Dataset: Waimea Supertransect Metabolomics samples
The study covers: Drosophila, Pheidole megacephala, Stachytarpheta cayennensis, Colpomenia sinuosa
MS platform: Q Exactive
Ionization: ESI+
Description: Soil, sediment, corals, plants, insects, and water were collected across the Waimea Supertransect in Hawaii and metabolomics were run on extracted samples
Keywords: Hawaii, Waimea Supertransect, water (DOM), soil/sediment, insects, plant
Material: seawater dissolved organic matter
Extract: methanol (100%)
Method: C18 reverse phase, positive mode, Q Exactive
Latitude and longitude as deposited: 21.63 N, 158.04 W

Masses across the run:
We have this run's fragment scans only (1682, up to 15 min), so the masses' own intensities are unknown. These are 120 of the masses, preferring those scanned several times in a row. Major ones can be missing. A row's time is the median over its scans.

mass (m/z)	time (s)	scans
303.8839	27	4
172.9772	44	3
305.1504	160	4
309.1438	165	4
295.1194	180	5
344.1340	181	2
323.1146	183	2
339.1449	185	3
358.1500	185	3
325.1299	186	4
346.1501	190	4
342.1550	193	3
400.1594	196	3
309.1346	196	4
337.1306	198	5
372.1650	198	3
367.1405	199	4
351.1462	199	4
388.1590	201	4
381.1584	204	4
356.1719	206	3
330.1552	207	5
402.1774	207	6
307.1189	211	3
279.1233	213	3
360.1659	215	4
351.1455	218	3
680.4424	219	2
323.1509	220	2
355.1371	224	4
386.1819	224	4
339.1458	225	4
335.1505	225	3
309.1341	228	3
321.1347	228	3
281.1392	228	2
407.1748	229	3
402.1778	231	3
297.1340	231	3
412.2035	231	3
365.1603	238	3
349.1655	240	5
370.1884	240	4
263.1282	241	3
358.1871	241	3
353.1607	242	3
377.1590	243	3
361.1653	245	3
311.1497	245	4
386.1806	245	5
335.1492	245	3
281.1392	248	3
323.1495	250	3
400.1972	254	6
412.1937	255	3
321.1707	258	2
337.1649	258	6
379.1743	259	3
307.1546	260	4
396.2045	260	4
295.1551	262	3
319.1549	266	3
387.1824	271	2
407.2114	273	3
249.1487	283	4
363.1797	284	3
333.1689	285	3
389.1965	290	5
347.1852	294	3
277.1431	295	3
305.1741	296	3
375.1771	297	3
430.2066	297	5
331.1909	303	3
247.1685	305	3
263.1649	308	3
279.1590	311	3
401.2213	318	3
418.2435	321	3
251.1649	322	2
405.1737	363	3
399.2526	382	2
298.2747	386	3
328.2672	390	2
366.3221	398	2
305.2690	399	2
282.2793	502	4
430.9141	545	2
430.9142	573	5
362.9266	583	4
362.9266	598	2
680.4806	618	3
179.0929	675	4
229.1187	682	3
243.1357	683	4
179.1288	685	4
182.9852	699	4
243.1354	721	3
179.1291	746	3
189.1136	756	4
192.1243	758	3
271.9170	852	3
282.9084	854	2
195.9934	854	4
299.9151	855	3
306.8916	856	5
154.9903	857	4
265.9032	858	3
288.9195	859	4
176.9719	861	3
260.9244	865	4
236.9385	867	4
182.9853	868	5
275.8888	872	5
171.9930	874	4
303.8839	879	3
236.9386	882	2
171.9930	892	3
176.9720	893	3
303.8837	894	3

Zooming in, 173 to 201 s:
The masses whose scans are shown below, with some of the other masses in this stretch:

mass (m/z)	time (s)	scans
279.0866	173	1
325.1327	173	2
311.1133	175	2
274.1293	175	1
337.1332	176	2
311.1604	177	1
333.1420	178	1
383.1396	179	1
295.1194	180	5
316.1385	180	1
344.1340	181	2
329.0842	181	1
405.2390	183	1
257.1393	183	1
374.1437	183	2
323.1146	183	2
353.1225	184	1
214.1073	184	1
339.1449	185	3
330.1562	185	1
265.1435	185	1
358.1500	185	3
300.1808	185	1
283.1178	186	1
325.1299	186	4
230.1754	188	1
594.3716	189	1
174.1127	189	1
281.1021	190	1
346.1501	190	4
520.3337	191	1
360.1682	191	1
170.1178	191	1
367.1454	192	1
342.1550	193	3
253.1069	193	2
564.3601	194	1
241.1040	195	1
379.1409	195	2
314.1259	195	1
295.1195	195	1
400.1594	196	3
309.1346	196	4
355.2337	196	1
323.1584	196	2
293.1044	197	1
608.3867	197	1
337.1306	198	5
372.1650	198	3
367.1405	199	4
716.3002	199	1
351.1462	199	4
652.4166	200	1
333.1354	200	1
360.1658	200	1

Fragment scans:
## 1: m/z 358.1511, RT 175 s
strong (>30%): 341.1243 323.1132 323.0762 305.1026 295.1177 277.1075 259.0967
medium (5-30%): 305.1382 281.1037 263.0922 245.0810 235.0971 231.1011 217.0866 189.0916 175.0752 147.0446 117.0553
C16H24NO8+; most likely C16H20O8 as [M+NH4]+. No structure assigned. (p = 0.95).
Peak formulas, by exact mass: 341.1243 = C16H21O8+ (loss of NH3); 323.1132 = C16H19O7+ (loss of H2O + NH3); 305.1026 = C16H17O6+ (loss of 2 H2O + NH3); 295.1177 = C15H19O6+ (loss of CH5NO2); 281.1037 = C14H17O6+ (loss of C2H7NO2); 277.1075 = C15H17O5+; 263.0922 = C14H15O5+; 259.0967 = C15H15O4+; 245.0810 = C14H13O4+; 235.0971 = C13H15O4+; 217.0866 = C13H13O3+; 189.0916 = C12H13O2+; 175.0752 = C11H11O2+; 147.0446 = C9H7O2+; 117.0553 = C5H9O3+

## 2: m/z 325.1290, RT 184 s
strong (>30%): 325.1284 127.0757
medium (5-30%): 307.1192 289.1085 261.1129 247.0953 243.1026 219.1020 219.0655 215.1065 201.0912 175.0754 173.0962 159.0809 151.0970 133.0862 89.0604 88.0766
Probably not a sample metabolite as such: calcium adduct ion, CaC13H26O5Na+. (p = 0.60)

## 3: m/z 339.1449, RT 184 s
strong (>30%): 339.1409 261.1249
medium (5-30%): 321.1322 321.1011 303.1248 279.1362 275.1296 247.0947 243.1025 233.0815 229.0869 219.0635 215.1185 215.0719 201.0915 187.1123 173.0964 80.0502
Probably not a sample metabolite as such: calcium adduct ion, CaC12H26N3O4Na+. (p = 0.53)

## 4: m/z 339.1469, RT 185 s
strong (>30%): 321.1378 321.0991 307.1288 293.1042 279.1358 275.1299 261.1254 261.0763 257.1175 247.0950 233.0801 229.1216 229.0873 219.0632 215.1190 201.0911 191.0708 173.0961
Probably not a sample metabolite as such: calcium adduct ion, CaC12H26N3O4Na+. (p = 0.53)

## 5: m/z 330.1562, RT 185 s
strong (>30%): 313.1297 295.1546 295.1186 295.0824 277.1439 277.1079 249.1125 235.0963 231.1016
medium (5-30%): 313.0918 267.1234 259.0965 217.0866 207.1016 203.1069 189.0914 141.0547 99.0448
C15H24NO7+; most likely C15H20O7 as [M+NH4]+. No structure assigned. (p = 0.97).
Peak formulas, by exact mass: 313.1297 = C15H21O7+ (loss of NH3); 295.1186 = C15H19O6+ (loss of H2O + NH3); 277.1079 = C15H17O5+ (loss of 2 H2O + NH3); 267.1234 = C14H19O5+ (loss of CH5NO2); 259.0965 = C15H15O4+; 249.1125 = C14H17O4+; 235.0963 = C13H15O4+; 231.1016 = C14H15O3+; 217.0866 = C13H13O3+; 207.1016 = C12H15O3+; 203.1069 = C13H15O2+; 189.0914 = C12H13O2+; 141.0547 = C7H9O3+; 99.0448 = C5H7O2+

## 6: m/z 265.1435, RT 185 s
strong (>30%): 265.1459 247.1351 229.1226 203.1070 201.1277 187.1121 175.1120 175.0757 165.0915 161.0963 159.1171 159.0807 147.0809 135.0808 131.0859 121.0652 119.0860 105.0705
Ion formula C15H21O4+; adduct and structure open. (p = 1.00).
Peak formulas, by exact mass: 265.1459 = C15H21O4+ (precursor); 247.1351 = C15H19O3+ (loss of H2O); 229.1226 = C15H17O2+ (loss of 2 H2O); 203.1070 = C13H15O2+ (loss of C2H6O2); 201.1277 = C14H17O+ (loss of CH2O2 + H2O); 187.1121 = C13H15O+ (loss of C2H6O3); 175.1120 = C12H15O+ (loss of C3H6O3); 175.0757 = C11H11O2+ (loss of C4H10O2); 165.0915 = C10H13O2+; 161.0963 = C11H13O+; 159.1171 = C12H15+; 159.0807 = C11H11O+; 147.0809 = C10H11O+; 135.0808 = C9H11O+; 131.0859 = C10H11+; 121.0652 = C8H9O+; 119.0860 = C9H11+; 105.0705 = C8H9+

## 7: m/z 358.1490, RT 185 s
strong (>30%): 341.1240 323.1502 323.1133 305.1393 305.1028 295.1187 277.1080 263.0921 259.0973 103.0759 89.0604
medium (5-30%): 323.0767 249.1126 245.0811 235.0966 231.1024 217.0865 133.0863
C16H24NO8+; most likely C16H20O8 as [M+NH4]+. No structure assigned. (p = 0.96).
Peak formulas, by exact mass: 341.1240 = C16H21O8+ (loss of NH3); 323.1133 = C16H19O7+ (loss of H2O + NH3); 305.1028 = C16H17O6+ (loss of 2 H2O + NH3); 295.1187 = C15H19O6+ (loss of CH5NO2); 277.1080 = C15H17O5+; 263.0921 = C14H15O5+; 259.0973 = C15H15O4+; 249.1126 = C14H17O4+; 245.0811 = C14H13O4+; 235.0966 = C13H15O4+; 231.1024 = C14H15O3+; 217.0865 = C13H13O3+; 133.0863 = C6H13O3+; 103.0759 = C5H11O2+; 89.0604 = C4H9O2+

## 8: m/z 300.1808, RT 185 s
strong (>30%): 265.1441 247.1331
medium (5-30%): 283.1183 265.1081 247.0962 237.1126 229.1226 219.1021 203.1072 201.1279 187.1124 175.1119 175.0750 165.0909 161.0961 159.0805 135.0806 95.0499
C15H26NO5+; most likely C15H22O5 as [M+NH4]+. No structure assigned. (p = 0.99).
Peak formulas, by exact mass: 265.1441 = C15H21O4+ (loss of H2O + NH3); 247.1331 = C15H19O3+ (loss of 2 H2O + NH3); 237.1126 = C13H17O4+; 229.1226 = C15H17O2+; 219.1021 = C13H15O3+; 203.1072 = C13H15O2+; 201.1279 = C14H17O+; 187.1124 = C13H15O+; 175.1119 = C12H15O+; 165.0909 = C10H13O2+; 161.0961 = C11H13O+; 159.0805 = C11H11O+; 135.0806 = C9H11O+; 95.0499 = C6H7O+

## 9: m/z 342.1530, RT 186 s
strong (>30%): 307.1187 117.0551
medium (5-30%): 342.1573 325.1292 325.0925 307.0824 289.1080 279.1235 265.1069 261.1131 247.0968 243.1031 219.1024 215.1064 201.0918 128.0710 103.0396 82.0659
Best ion formula, uncertain: C16H24NO7+. (p = 0.75).
Peak formulas, by exact mass: 342.1573 = C16H24NO7+ (precursor); 325.1292 = C16H21O7+ (loss of NH3); 307.1187 = C16H19O6+ (loss of H2O + NH3); 289.1080 = C16H17O5+ (loss of 2 H2O + NH3); 279.1235 = C15H19O5+ (loss of CH5NO2); 265.1069 = C14H17O5+ (loss of C2H7NO2); 261.1131 = C15H17O4+; 247.0968 = C14H15O4+; 243.1031 = C15H15O3+; 219.1024 = C13H15O3+; 215.1064 = C14H15O2+; 201.0918 = C13H13O2+; 117.0551 = C5H9O3+; 103.0396 = C4H7O3+

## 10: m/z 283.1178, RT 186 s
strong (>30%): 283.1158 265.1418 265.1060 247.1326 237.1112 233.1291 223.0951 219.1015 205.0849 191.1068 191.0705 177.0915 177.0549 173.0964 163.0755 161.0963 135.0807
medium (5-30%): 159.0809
Mass differences fit CH2O2 + H2O to 219.1015.

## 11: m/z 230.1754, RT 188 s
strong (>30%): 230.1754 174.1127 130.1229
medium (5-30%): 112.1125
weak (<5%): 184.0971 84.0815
Likely Icaridin, CCC(C)OC(=O)N1CCCCC1CCO (C12H23NO3, [M+H]+). (p = 0.81).
Possible structures for C12H23NO3 [M+H]+ (probability): Icaridin, CCC(C)OC(=O)N1CCCCC1CCO 81%; other 19%
Peak formulas, by exact mass: 230.1754 = C12H24NO3+ (precursor); 174.1127 = C8H16NO3+ (piece *OC(=O)N1CCCCC1CCO); 130.1229 = C7H16NO+ (piece *N1CCCCC1CCO); 112.1125 = C7H14N+; 84.0815 = C5H10N+ tetrahydropyridinium (piperidine type)

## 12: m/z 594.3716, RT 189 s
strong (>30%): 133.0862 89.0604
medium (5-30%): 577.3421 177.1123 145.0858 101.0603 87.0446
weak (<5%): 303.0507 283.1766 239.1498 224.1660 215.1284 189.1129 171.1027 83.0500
C25H56NO14+; most likely C25H52O14 as [M+NH4]+. No structure assigned. (p = 0.97). Likely class: Glycerolipids.
Possible structures for C25H52O14 [M+NH4]+ (probability): OCCOCCOCCOCCOCCOCCOCC(O)COCCOCCOCCOCCOCCO (in silico) 7%; OCCOCCOCCOCCOCCOCCOCCOCCOCCOCCOCCOCC(O)CO (in silico) 5%; COC(O)COCCOCCOCCOCCOCCOCCOCCOCCOCCOCCOCCO 4%; OCCOCCOCCOCCOCCOCCOCCOCC(O)COCCOCCOCCOCCO (in silico) 3%; other 81%
Peak formulas, by exact mass: 577.3421 = C25H53O14+ (loss of NH3); 239.1498 = C10H23O6+; 224.1660 = C13H22NO2+; 177.1123 = C8H17O4+; 145.0858 = C7H13O3+; 133.0862 = C6H13O3+; 101.0603 = C5H9O2+; 89.0604 = C4H9O2+; 87.0446 = C4H7O2+

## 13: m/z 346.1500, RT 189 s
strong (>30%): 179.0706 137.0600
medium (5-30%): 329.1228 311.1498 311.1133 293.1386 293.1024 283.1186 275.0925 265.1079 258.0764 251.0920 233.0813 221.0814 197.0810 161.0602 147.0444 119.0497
C15H24NO8+; most likely C15H20O8 as [M+NH4]+. No structure assigned. (p = 0.84).
Peak formulas, by exact mass: 329.1228 = C15H21O8+ (loss of NH3); 311.1133 = C15H19O7+ (loss of H2O + NH3); 293.1024 = C15H17O6+ (loss of 2 H2O + NH3); 283.1186 = C14H19O6+ (loss of CH5NO2); 275.0925 = C15H15O5+; 265.1079 = C14H17O5+; 258.0764 = C14H12NO4+; 251.0920 = C13H15O5+; 233.0813 = C13H13O4+; 221.0814 = C12H13O4+; 197.0810 = C10H13O4+; 179.0706 = C10H11O3+; 161.0602 = C10H9O2+; 147.0444 = C9H7O2+; 137.0600 = C8H9O2+; 119.0497 = C8H7O+

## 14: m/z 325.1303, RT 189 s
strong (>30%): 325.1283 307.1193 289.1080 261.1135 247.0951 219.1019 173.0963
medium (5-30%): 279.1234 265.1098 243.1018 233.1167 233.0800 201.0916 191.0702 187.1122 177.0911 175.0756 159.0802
C16H21O7+; most likely C16H20O7 as [M+H]+. No structure assigned. (p = 0.89).
Peak formulas, by exact mass: 325.1283 = C16H21O7+ (precursor); 307.1193 = C16H19O6+ (loss of H2O); 289.1080 = C16H17O5+ (loss of 2 H2O); 279.1234 = C15H19O5+ (loss of CH2O2); 265.1098 = C14H17O5+ (loss of C2H4O2); 261.1135 = C15H17O4+ (loss of CH2O2 + H2O); 243.1018 = C15H15O3+; 219.1019 = C13H15O3+; 201.0916 = C13H13O2+; 191.0702 = C11H11O3+; 187.1122 = C13H15O+; 177.0911 = C11H13O2+; 175.0756 = C11H11O2+; 173.0963 = C12H13O+; 159.0802 = C11H11O+

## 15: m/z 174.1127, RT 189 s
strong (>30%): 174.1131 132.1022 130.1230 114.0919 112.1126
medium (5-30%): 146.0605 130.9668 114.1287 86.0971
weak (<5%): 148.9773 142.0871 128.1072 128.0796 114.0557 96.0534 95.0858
Ion formula C8H16NO3+; adduct and structure open. May be an in-source fragment. (p = 1.00).
Peak formulas, by exact mass: 174.1131 = C8H16NO3+ (precursor); 142.0871 = C7H12NO2+ (loss of CH4O); 132.1022 = C6H14NO2+ (loss of C2H2O); 130.1230 = C7H16NO+ (loss of CO2); 128.1072 = C7H14NO+ (loss of CH2O2); 114.0919 = C6H12NO+ (loss of C2H4O2); 114.0557 = C5H8NO2+ (loss of C3H8O); 112.1126 = C7H14N+ (loss of CH2O3); 95.0858 = C7H11+ (loss of CH5NO3); 86.0971 = C5H12N+ (loss of C3H4O3)

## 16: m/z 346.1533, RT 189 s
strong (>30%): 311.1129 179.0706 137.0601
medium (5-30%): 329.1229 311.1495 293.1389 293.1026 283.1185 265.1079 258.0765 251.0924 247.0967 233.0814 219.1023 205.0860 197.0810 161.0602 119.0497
No annotation.

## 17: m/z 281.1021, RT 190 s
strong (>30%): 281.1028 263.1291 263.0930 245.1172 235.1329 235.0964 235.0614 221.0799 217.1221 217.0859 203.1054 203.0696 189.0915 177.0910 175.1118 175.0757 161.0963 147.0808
Ion formula C14H17O6+; adduct and structure open. (p = 0.94).
Peak formulas, by exact mass: 281.1028 = C14H17O6+ (precursor); 263.0930 = C14H15O5+ (loss of H2O); 235.0964 = C13H15O4+ (loss of CH2O2); 235.0614 = C12H11O5+ (loss of C2H6O); 217.0859 = C13H13O3+ (loss of CH2O2 + H2O); 189.0915 = C12H13O2+ (loss of C2H4O4); 177.0910 = C11H13O2+; 175.1118 = C12H15O+; 175.0757 = C11H11O2+; 161.0963 = C11H13O+; 147.0808 = C10H11O+

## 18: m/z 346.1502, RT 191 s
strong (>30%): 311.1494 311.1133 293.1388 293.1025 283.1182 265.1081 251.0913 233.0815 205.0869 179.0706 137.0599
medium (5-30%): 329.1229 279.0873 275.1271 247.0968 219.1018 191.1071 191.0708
C15H24NO8+; most likely C15H20O8 as [M+NH4]+. No structure assigned. (p = 0.96).
Peak formulas, by exact mass: 329.1229 = C15H21O8+ (loss of NH3); 311.1133 = C15H19O7+ (loss of H2O + NH3); 293.1025 = C15H17O6+ (loss of 2 H2O + NH3); 283.1182 = C14H19O6+ (loss of CH5NO2); 279.0873 = C14H15O6+; 265.1081 = C14H17O5+; 251.0913 = C13H15O5+; 247.0968 = C14H15O4+; 233.0815 = C13H13O4+; 219.1018 = C13H15O3+; 205.0869 = C12H13O3+; 191.1071 = C12H15O2+; 179.0706 = C10H11O3+; 137.0599 = C8H9O2+

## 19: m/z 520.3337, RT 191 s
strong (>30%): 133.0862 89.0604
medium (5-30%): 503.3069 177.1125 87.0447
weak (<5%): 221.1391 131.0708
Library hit: undecaethylene glycol; C22H46O12; [M+NH4]+; O(CCOCCOCCOCCO)CCOCCOCCOCCOCCOCCOCCO. No standard was run, so an isomer is possible.
Peak formulas, by exact mass: 503.3069 = C22H47O12+ (loss of NH3); 221.1391 = C10H21O5+ (piece *CCOCCOCCOCCOCCO); 177.1125 = C8H17O4+ (piece *CCOCCOCCOCCO); 133.0862 = C6H13O3+ (piece *CCOCCOCCO); 131.0708 = C6H11O3+; 89.0604 = C4H9O2+ (piece *CCOCCO); 87.0447 = C4H7O2+

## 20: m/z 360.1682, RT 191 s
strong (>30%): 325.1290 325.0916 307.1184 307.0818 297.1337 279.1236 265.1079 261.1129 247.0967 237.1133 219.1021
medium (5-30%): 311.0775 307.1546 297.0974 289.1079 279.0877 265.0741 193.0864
C16H26NO8+; most likely C16H22O8 as [M+NH4]+. No structure assigned. (p = 0.96).
Peak formulas, by exact mass: 325.1290 = C16H21O7+ (loss of H2O + NH3); 307.1184 = C16H19O6+ (loss of 2 H2O + NH3); 297.1337 = C15H21O6+ (loss of CH5NO2); 297.0974 = C14H17O7+; 289.1079 = C16H17O5+; 279.1236 = C15H19O5+; 279.0877 = C14H15O6+; 265.1079 = C14H17O5+; 261.1129 = C15H17O4+; 247.0967 = C14H15O4+; 237.1133 = C13H17O4+; 219.1021 = C13H15O3+; 193.0864 = C11H13O3+

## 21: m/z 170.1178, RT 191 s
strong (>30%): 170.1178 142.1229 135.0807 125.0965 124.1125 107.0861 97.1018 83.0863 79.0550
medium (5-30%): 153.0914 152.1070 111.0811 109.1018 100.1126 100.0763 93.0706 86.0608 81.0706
Ion formula C9H16NO2+; adduct and structure open. (p = 1.00).
Possible structures for C9H17NO3 [M+H-H2O]+ (probability): 9-amino-9-oxononanoic acid, NC(=O)CCCCCCCC(=O)O 10%; other 90%
Peak formulas, by exact mass: 170.1178 = C9H16NO2+ (precursor); 153.0914 = C9H13O2+ (loss of NH3); 152.1070 = C9H14NO+ (loss of H2O); 142.1229 = C8H16NO+ (loss of CO); 135.0807 = C9H11O+ (loss of H2O + NH3); 125.0965 = C8H13O+ (loss of CH3NO); 124.1125 = C8H14N+ (loss of CH2O2); 111.0811 = C7H11O+ (loss of C2H5NO); 109.1018 = C8H13+ (loss of CH3NO2); 107.0861 = C8H11+ (loss of CH5NO2); 100.1126 = C6H14N+ (loss of C3H2O2); 100.0763 = C5H10NO+ (loss of C4H6O); 97.1018 = C7H13+ (loss of C2H3NO2); 93.0706 = C7H9+ (loss of C2H7NO2); 86.0608 = C4H8NO+ (loss of C5H8O); 83.0863 = C6H11+ (loss of C3H5NO2); 81.0706 = C6H9+ (loss of C3H7NO2); 79.0550 = C6H7+ (loss of C3H9NO2)

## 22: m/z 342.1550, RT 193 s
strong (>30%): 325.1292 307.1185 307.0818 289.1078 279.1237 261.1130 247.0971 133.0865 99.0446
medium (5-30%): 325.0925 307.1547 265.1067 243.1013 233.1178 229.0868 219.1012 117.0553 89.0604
C16H24NO7+; most likely C16H20O7 as [M+NH4]+. No structure assigned. (p = 0.97).
Peak formulas, by exact mass: 325.1292 = C16H21O7+ (loss of NH3); 307.1185 = C16H19O6+ (loss of H2O + NH3); 289.1078 = C16H17O5+ (loss of 2 H2O + NH3); 279.1237 = C15H19O5+ (loss of CH5NO2); 265.1067 = C14H17O5+ (loss of C2H7NO2); 261.1130 = C15H17O4+; 247.0971 = C14H15O4+; 243.1013 = C15H15O3+; 233.1178 = C14H17O3+; 229.0868 = C14H13O3+; 133.0865 = C6H13O3+; 117.0553 = C5H9O3+; 99.0446 = C5H7O2+; 89.0604 = C4H9O2+

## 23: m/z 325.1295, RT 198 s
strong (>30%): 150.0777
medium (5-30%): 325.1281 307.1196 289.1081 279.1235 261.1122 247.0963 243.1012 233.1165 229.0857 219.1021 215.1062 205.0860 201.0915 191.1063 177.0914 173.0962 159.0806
Appears at about the same time as scan 20, and together they fit one molecule, C16H22O8, as [M+NH4]+ there and [M+H-H2O]+ here. So this ion is probably C16H21O7+.
Peak formulas, by exact mass: 325.1281 = C16H21O7+ (precursor); 307.1196 = C16H19O6+ (loss of H2O); 289.1081 = C16H17O5+ (loss of 2 H2O); 279.1235 = C15H19O5+ (loss of CH2O2); 261.1122 = C15H17O4+ (loss of CH2O2 + H2O); 247.0963 = C14H15O4+ (loss of C2H6O3); 243.1012 = C15H15O3+; 229.0857 = C14H13O3+; 219.1021 = C13H15O3+; 205.0860 = C12H13O3+; 201.0915 = C13H13O2+; 177.0914 = C11H13O2+; 173.0962 = C12H13O+; 159.0806 = C11H11O+

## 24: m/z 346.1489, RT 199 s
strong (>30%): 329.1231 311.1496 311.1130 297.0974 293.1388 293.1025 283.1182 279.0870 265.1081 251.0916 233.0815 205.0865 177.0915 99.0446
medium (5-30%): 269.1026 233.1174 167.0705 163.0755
C15H24NO8+; most likely C15H20O8 as [M+NH4]+. No structure assigned. (p = 0.97).
Peak formulas, by exact mass: 329.1231 = C15H21O8+ (loss of NH3); 311.1130 = C15H19O7+ (loss of H2O + NH3); 297.0974 = C14H17O7+; 293.1025 = C15H17O6+ (loss of 2 H2O + NH3); 283.1182 = C14H19O6+ (loss of CH5NO2); 279.0870 = C14H15O6+; 269.1026 = C13H17O6+ (loss of C2H7NO2); 265.1081 = C14H17O5+; 251.0916 = C13H15O5+; 233.1174 = C14H17O3+; 233.0815 = C13H13O4+; 205.0865 = C12H13O3+; 177.0915 = C11H13O2+; 167.0705 = C9H11O3+; 163.0755 = C10H11O2+; 99.0446 = C5H7O2+

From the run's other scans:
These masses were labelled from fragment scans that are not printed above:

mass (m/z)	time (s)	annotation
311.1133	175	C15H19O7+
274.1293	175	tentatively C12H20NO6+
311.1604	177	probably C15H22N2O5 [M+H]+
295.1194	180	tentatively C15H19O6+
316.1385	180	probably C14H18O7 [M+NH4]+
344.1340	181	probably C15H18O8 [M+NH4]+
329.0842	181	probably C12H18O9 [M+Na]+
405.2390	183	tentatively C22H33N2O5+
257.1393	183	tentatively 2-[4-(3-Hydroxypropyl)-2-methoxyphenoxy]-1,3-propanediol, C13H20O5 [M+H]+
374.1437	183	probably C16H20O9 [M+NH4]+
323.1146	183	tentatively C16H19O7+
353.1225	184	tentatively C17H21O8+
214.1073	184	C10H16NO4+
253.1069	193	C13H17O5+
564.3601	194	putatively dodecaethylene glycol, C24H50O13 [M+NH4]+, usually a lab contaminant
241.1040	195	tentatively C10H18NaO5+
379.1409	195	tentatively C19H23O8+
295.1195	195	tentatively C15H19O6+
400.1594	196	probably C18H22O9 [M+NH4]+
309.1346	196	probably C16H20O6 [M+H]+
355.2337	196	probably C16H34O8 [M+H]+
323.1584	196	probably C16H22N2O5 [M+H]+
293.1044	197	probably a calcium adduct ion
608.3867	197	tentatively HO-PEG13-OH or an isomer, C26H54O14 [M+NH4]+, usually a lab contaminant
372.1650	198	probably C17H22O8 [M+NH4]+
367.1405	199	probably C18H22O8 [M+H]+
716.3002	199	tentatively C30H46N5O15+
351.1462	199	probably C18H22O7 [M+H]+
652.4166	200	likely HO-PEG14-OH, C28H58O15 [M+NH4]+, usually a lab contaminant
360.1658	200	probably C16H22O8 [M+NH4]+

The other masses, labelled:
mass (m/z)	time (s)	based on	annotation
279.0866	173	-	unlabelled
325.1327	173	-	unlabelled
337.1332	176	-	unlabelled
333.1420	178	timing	probably [M+Na]+ of the molecule that gives 311.1604 (C15H22N2O5)
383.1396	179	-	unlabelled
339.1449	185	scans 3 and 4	probably a calcium adduct ion
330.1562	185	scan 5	probably C15H20O7 [M+NH4]+
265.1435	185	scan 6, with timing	probably [M+H-H2O]+ of the molecule that gives 300.1808 (C15H22O5)
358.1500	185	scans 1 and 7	probably C16H20O8 [M+NH4]+
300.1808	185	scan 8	probably C15H22O5 [M+NH4]+
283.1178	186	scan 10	unlabelled
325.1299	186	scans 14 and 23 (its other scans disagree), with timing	probably [M+H-H2O]+ of the molecule that gives 360.1682 (C16H22O8)
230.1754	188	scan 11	likely Icaridin, C12H23NO3 [M+H]+
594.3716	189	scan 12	probably C25H52O14 [M+NH4]+, in a PEG-type series, so probably a contaminant
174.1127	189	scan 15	C8H16NO3+
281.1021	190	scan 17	C14H17O6+
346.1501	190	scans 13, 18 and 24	probably C15H20O8 [M+NH4]+
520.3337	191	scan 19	putatively undecaethylene glycol, C22H46O12 [M+NH4]+, usually a lab contaminant
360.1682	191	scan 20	probably C16H22O8 [M+NH4]+
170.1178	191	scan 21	C9H16NO2+
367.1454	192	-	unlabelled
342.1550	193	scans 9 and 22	probably C16H20O7 [M+NH4]+
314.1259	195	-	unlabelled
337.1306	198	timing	probably [M+H-H2O]+ of the molecule that gives 372.1650 (C17H22O8)
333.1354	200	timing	probably [M+H-H2O]+ of the molecule that gives 351.1462 (C18H22O7)

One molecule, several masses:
- At 177 s, 2 masses probably come from one molecule, C15H22N2O5: 311.1604 [M+H]+ and 333.1420 [M+Na]+.
- At 185 s, 2 masses probably come from one molecule, C15H22O5: 300.1808 [M+NH4]+ and 265.1435 [M+H-H2O]+.
- At 191 s, 2 masses probably come from one molecule, C16H22O8: 360.1682 [M+NH4]+ and 325.1299 [M+H-H2O]+.
- At 198 s, 2 masses probably come from one molecule, C17H22O8: 372.1650 [M+NH4]+ and 337.1306 [M+H-H2O]+.
- At 199 s, 2 masses probably come from one molecule, C18H22O7: 351.1462 [M+H]+ and 333.1354 [M+H-H2O]+.